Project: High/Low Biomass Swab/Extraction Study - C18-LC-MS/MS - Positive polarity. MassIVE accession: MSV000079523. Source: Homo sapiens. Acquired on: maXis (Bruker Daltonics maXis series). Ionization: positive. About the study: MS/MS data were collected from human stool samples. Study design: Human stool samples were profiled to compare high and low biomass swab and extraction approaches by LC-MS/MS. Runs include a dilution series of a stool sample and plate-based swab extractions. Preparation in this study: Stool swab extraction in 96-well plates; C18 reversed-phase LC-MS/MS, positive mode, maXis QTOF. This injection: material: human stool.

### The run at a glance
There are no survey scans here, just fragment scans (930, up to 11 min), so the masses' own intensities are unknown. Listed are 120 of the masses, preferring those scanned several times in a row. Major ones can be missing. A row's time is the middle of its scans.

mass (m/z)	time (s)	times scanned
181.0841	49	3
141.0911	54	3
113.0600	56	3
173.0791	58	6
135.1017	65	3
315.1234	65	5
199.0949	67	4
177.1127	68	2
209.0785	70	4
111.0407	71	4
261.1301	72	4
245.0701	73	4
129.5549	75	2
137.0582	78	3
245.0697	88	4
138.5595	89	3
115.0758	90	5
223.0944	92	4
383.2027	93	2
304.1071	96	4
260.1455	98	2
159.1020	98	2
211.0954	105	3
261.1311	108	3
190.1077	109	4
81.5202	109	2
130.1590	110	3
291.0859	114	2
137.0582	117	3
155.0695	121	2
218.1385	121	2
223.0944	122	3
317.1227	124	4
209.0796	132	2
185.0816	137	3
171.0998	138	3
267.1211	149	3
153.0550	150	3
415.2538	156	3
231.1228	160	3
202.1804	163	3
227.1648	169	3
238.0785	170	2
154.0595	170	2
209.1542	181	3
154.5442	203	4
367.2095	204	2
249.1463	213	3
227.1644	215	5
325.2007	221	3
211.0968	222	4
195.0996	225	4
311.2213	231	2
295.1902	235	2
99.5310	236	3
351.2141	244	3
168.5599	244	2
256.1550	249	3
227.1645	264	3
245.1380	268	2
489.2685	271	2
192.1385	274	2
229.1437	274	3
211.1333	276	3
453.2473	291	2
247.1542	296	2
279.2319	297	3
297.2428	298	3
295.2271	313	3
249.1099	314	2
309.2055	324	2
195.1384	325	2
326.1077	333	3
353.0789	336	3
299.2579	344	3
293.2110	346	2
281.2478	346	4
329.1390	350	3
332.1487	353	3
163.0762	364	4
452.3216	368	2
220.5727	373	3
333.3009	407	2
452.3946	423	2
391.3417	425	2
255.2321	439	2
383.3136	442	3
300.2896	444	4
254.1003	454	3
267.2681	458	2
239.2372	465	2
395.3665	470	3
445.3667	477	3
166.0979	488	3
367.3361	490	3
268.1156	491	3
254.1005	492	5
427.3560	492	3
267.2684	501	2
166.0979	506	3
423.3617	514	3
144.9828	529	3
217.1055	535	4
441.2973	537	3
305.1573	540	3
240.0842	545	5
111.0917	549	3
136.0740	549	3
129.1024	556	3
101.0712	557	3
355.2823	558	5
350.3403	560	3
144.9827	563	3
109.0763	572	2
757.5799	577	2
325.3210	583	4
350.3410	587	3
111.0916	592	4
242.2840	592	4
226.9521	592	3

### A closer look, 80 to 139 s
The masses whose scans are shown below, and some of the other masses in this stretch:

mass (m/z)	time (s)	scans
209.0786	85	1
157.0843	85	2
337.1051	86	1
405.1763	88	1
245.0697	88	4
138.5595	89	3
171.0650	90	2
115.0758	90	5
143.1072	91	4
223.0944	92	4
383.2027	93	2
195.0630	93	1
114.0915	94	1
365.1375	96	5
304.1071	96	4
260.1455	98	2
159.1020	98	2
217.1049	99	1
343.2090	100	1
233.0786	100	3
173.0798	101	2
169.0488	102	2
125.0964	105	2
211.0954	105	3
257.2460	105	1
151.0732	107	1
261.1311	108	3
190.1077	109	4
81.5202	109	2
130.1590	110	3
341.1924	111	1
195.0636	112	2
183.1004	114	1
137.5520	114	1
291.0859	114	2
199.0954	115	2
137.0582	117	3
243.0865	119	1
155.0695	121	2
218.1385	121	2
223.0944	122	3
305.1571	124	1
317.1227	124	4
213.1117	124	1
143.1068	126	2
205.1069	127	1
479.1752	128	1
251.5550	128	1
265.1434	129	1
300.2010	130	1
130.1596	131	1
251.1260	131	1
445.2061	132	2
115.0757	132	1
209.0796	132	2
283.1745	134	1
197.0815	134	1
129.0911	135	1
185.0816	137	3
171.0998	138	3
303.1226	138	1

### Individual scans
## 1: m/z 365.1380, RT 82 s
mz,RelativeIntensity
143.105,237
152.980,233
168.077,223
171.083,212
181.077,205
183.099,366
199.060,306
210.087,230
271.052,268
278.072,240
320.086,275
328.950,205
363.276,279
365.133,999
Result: Tentative composition C20H22NaO5+. This ion alone may not settle the call. Much of the strong signal is not assigned to this ion.

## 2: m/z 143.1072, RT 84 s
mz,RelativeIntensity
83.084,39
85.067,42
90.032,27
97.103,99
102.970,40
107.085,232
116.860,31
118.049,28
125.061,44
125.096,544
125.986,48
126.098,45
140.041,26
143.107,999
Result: C8H15O2+; most likely C8H14O2 as [M+H]+. No structure assigned. This scan alone may not settle the call. Confidence 0.92.
Ranked candidates for C8H14O2 [M+H]+:
- gamma-Octanolactone, CCCCC1CCC(=O)O1 0.09
- 3,6-Octanedione, CCC(=O)CCC(=O)CC 0.04
- 6-methylheptane-2,5-dione, CC(=O)CCC(=O)C(C)C 0.03
- 3-methylheptane-2,6-dione, CC(=O)CCC(C)C(C)=O 0.03
- 2,5-Octanedione, CCCC(=O)CCC(C)=O 0.03
- something else 0.78
Assigned peaks:
- 83.084: C6H11+ (loss of C2H4O2)
- 97.103: C7H13+ (loss of CH2O2)
- 107.085: C8H11+ (loss of 2 H2O)
- 125.096: C8H13O+ (loss of H2O)
- 143.107: precursor

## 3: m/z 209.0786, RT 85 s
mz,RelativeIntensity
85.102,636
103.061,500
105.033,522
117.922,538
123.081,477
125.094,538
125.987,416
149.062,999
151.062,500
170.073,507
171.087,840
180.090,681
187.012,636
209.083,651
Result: Small ions: 85.102 C6H13+. No confident formula. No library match.

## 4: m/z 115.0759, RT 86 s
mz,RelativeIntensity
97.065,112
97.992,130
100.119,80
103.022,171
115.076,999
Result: C6H11O2+; most likely C6H10O2 as [M+H]+. No structure assigned.

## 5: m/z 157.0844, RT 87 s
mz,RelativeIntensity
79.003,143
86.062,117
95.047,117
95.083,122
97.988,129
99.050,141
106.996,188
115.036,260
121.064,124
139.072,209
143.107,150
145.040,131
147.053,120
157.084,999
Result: Tentative composition C6H14NaO3+. This ion alone may not settle the call.

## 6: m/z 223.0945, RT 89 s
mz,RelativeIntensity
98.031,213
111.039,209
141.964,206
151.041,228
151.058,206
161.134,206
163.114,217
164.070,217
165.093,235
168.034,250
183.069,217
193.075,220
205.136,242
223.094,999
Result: No confident formula. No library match.

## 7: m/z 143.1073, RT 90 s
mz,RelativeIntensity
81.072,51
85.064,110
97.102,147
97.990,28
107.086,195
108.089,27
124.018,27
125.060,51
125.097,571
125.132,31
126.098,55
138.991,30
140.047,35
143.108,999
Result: The ion is C8H15O2+. This scan alone may not settle the call. Confidence 0.97.
Ranked candidates for C8H14O2 [M+H]+:
- CCCC1CCCC(=O)O1 0.21
- 5,7-dimethyloxepan-2-one, CC1CCC(=O)OC(C)C1 0.08
- 4,6-dimethyloxepan-2-one, CC1COC(=O)CC(C)C1 0.07
- something else 0.64
Assigned peaks:
- 85.064: C5H9O+ (loss of C3H6O)
- 97.102: C7H13+ (loss of CH2O2)
- 107.086: C8H11+ (loss of 2 H2O)
- 125.097: C8H13O+ (loss of H2O)
- 143.108: precursor

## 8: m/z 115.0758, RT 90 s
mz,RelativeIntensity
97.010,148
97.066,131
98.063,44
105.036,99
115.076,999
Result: C6H11O2+; most likely C6H10O2 as [M+H]+. No structure assigned.

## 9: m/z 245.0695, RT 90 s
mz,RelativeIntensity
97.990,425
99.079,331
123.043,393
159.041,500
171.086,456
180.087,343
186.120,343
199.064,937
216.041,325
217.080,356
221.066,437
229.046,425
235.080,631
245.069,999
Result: Neutral losses: CH2O2 to 199.064. No confident formula. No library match.

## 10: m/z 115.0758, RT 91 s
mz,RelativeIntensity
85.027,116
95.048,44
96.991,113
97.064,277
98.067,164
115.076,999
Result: C6H11O2+; most likely C6H10O2 as [M+H]+. No structure assigned. Confidence 0.85.
Ranked candidates for C6H10O2 [M+H]+:
- Gamma-Caprolactone, CCC1CCC(=O)O1 0.26
- 5-methyloxolane-2-carbaldehyde, CC1CCC(C=O)O1 0.03
- something else 0.71
Assigned peaks:
- 85.027: C4H5O2+ (loss of C2H6)
- 97.064: C6H9O+ (loss of H2O)
- 115.076: precursor

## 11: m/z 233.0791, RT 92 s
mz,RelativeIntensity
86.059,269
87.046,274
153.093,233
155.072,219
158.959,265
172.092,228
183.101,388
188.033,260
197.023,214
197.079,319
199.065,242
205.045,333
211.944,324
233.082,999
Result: Small ions: 86.059 C4H8NO+. No confident formula. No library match.

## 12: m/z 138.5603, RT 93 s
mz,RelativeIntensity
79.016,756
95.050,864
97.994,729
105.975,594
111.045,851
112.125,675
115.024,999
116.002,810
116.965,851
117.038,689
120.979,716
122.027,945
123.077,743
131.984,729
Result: No confident formula. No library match.

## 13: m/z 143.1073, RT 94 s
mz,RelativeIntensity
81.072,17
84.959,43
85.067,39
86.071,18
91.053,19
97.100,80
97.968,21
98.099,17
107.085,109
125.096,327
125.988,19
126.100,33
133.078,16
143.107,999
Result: The ion is C8H15O2+. Confidence 1.00.
Ranked candidates for C8H14O2 [M+H]+:
- CCCC1CCCC(=O)O1 0.23
- 4,6-dimethyloxepan-2-one, CC1COC(=O)CC(C)C1 0.13
- 5,5-dimethyloxepan-2-one, CC1(C)CCOC(=O)CC1 0.05
- something else 0.59
Assigned peaks:
- 91.053: C7H7+
- 97.100: C7H13+ (loss of CH2O2)
- 107.085: C8H11+ (loss of 2 H2O)
- 125.096: C8H13O+ (loss of H2O)
- 143.107: precursor

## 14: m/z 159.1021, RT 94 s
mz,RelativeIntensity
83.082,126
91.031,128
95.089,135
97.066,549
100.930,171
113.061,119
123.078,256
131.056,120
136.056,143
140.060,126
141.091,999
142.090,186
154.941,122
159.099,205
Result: The ion is C8H15O3+.

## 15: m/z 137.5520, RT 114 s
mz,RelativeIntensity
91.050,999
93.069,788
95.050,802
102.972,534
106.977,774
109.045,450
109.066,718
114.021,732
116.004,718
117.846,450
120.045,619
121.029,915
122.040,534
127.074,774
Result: No confident formula. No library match.

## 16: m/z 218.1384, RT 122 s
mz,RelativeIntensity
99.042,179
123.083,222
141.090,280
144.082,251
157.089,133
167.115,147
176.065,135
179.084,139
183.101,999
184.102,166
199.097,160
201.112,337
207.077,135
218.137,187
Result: Tentative composition C10H20NO4+. Much of the strong signal is not assigned to this ion.

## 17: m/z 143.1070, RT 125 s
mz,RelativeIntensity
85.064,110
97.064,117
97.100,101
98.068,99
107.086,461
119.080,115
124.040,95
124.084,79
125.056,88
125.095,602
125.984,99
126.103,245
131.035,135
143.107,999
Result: C8H15O2+; most likely C8H14O2 as [M+H]+. No structure assigned. Confidence 0.87.
Ranked candidates for C8H14O2 [M+H]+:
- gamma-Octanolactone, CCCCC1CCC(=O)O1 0.24
- 3,4-diethyloxolan-2-one, CCC1COC(=O)C1CC 0.09
- 4-butyloxolan-2-one, CCCCC1COC(=O)C1 0.05
- something else 0.62
Assigned peaks:
- 85.064: C5H9O+ (loss of C3H6O)
- 97.064: C6H9O+ (loss of C2H6O)
- 97.100: C7H13+ (loss of CH2O2)
- 107.086: C8H11+ (loss of 2 H2O)
- 125.095: C8H13O+ (loss of H2O)
- 143.107: precursor

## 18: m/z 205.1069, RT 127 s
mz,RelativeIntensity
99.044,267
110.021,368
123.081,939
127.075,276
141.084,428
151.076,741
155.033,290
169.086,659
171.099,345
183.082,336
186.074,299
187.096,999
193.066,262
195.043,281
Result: Tentative composition C9H17O5+.

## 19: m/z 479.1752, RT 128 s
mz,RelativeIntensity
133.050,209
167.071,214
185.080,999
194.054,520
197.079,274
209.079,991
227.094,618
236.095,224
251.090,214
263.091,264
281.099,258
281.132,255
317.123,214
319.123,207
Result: [M+H]+ of C20H30O13; a weak lead is COc1cc(OC2OC(COC3OCC(O)C(O)C3O)C(O)C(O)C2O)cc(OC)c1OC or something close to it.

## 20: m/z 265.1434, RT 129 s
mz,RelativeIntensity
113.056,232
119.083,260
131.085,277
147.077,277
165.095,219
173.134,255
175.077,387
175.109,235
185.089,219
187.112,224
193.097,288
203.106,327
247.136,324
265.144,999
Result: The ion is C15H21O4+. Much of the strong signal is not assigned to this ion.

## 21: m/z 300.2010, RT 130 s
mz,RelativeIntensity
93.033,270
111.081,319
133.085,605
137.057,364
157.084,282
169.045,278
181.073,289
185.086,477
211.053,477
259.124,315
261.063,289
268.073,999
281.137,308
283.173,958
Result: Tentative composition C12H30NO7+. This scan alone may not settle the call. Much of the strong signal is not assigned to this ion.

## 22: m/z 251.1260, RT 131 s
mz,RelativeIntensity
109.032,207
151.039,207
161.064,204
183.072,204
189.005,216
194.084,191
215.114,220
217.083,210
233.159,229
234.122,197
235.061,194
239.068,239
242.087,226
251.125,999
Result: Tentative composition C12H20NaO4+. This ion alone may not settle the call. Much of the strong signal is not assigned to this ion.

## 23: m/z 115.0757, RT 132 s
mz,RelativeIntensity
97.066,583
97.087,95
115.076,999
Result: C6H11O2+; most likely C6H10O2 as [M+H]+. No structure assigned. Confidence 0.78.
Assigned peaks:
- 97.066: C6H9O+ (loss of H2O)
- 115.076: precursor

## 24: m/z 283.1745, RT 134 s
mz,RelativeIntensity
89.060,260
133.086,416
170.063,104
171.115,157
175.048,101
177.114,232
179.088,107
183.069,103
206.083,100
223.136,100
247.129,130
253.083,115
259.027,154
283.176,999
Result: The ion is C12H27O7+. This scan alone may not settle the call.

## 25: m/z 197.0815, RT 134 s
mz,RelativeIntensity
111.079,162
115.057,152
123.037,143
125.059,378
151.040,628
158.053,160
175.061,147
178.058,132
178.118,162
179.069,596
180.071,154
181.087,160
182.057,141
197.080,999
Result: The ion is C10H13O4+.

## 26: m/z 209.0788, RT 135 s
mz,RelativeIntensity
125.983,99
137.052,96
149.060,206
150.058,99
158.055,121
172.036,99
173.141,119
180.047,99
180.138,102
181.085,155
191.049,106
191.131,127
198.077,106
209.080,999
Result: Tentative composition C9H14NaO4+. This ion alone may not settle the call.

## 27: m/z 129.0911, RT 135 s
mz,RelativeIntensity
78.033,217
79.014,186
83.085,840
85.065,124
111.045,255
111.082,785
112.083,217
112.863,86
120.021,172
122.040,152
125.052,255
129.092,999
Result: C7H13O2+; most likely C7H12O2 as [M+H]+. No structure assigned. This scan alone may not settle the call. Confidence 0.88.
Ranked candidates for C7H12O2 [M+H]+:
- 5-propyloxolan-2-one, CCCC1CCC(=O)O1 0.14
- 3-Methyl-2-hexenoic acid, CCCC(C)=CC(=O)O 0.03
- CC1CCC(=O)OC1C 0.03
- something else 0.80
Assigned peaks:
- 83.085: C6H11+ (loss of CH2O2)
- 85.065: C5H9O+ (loss of C2H4O)
- 111.082: C7H11O+ (loss of H2O)
- 129.092: precursor

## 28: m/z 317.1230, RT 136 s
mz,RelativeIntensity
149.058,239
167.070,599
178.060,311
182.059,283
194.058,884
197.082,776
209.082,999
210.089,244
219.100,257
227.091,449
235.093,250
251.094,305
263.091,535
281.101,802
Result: C14H21O8+; most likely C14H20O8 as [M+H]+. No structure assigned. Confidence 0.95.
Assigned peaks:
- 167.070: C9H11O3+
- 197.082: C10H13O4+
- 209.082: C11H13O4+
- 219.100: C13H15O3+
- 227.091: C11H15O5+ (loss of C3H6O3)
- 251.094: C13H15O5+
- 263.091: C14H15O5+ (loss of 3 H2O)
- 281.101: C14H17O6+ (loss of 2 H2O)

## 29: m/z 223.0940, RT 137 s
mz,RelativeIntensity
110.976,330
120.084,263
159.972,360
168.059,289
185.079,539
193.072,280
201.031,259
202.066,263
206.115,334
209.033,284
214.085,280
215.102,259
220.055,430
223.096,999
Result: Tentative composition C10H16NaO4+. This ion alone may not settle the call. Much of the strong signal is not assigned to this ion.

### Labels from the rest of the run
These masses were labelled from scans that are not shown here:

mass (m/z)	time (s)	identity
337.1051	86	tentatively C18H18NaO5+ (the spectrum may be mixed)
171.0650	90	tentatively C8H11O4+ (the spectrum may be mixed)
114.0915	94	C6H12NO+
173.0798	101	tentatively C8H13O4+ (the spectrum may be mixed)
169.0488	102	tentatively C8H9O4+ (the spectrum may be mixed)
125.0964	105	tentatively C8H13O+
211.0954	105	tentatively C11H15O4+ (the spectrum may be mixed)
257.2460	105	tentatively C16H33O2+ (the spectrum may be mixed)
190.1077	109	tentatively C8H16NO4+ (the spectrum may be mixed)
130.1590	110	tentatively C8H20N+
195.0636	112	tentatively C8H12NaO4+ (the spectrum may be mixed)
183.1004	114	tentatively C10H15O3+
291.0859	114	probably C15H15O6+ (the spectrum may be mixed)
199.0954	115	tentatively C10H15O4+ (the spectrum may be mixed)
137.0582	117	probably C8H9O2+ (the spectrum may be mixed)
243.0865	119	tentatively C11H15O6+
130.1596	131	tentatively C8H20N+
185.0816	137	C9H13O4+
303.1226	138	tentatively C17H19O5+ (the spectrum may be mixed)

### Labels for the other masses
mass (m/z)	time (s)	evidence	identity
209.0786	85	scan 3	unlabelled
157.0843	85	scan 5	tentatively C6H14NaO3+
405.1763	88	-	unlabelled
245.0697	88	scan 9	unlabelled
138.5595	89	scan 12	unlabelled
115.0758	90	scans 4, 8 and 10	probably C6H10O2 [M+H]+
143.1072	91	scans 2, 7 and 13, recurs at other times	probably C8H14O2 [M+H]+ (perhaps background, or a peak's tail)
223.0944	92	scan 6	unlabelled
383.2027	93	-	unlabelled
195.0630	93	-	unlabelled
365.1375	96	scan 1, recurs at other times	tentatively C20H22NaO5+ (the spectrum may be mixed) (perhaps background, or a peak's tail)
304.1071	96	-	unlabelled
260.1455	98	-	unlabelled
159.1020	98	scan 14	probably C8H15O3+
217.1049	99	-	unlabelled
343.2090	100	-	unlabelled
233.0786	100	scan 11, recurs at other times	unlabelled (perhaps background, or a peak's tail)
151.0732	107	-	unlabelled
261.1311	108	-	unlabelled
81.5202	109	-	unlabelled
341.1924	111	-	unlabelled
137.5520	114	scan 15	unlabelled
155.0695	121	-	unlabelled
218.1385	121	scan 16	tentatively C10H20NO4+ (the spectrum may be mixed)
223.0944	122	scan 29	tentatively C10H16NaO4+ (the spectrum may be mixed)
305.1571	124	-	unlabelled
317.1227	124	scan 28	probably C14H20O8 [M+H]+
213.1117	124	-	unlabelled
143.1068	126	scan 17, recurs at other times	probably C8H14O2 [M+H]+ (perhaps background, or a peak's tail)
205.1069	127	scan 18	tentatively C9H17O5+
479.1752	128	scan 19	tentatively COc1cc(OC2OC(COC3OCC(O)C(O)C3O)C(O)C(O)C2O)cc(OC)c1OC or an isomer, C20H30O13 [M+H]+
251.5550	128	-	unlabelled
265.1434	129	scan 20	probably C15H21O4+ (the spectrum may be mixed)
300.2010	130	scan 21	tentatively C12H30NO7+ (the spectrum may be mixed)
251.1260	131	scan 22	tentatively C12H20NaO4+ (the spectrum may be mixed)
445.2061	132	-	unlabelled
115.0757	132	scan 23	probably C6H10O2 [M+H]+
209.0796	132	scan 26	tentatively C9H14NaO4+
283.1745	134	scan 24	probably C12H27O7+
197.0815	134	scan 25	probably C10H13O4+
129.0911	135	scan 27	probably C7H12O2 [M+H]+
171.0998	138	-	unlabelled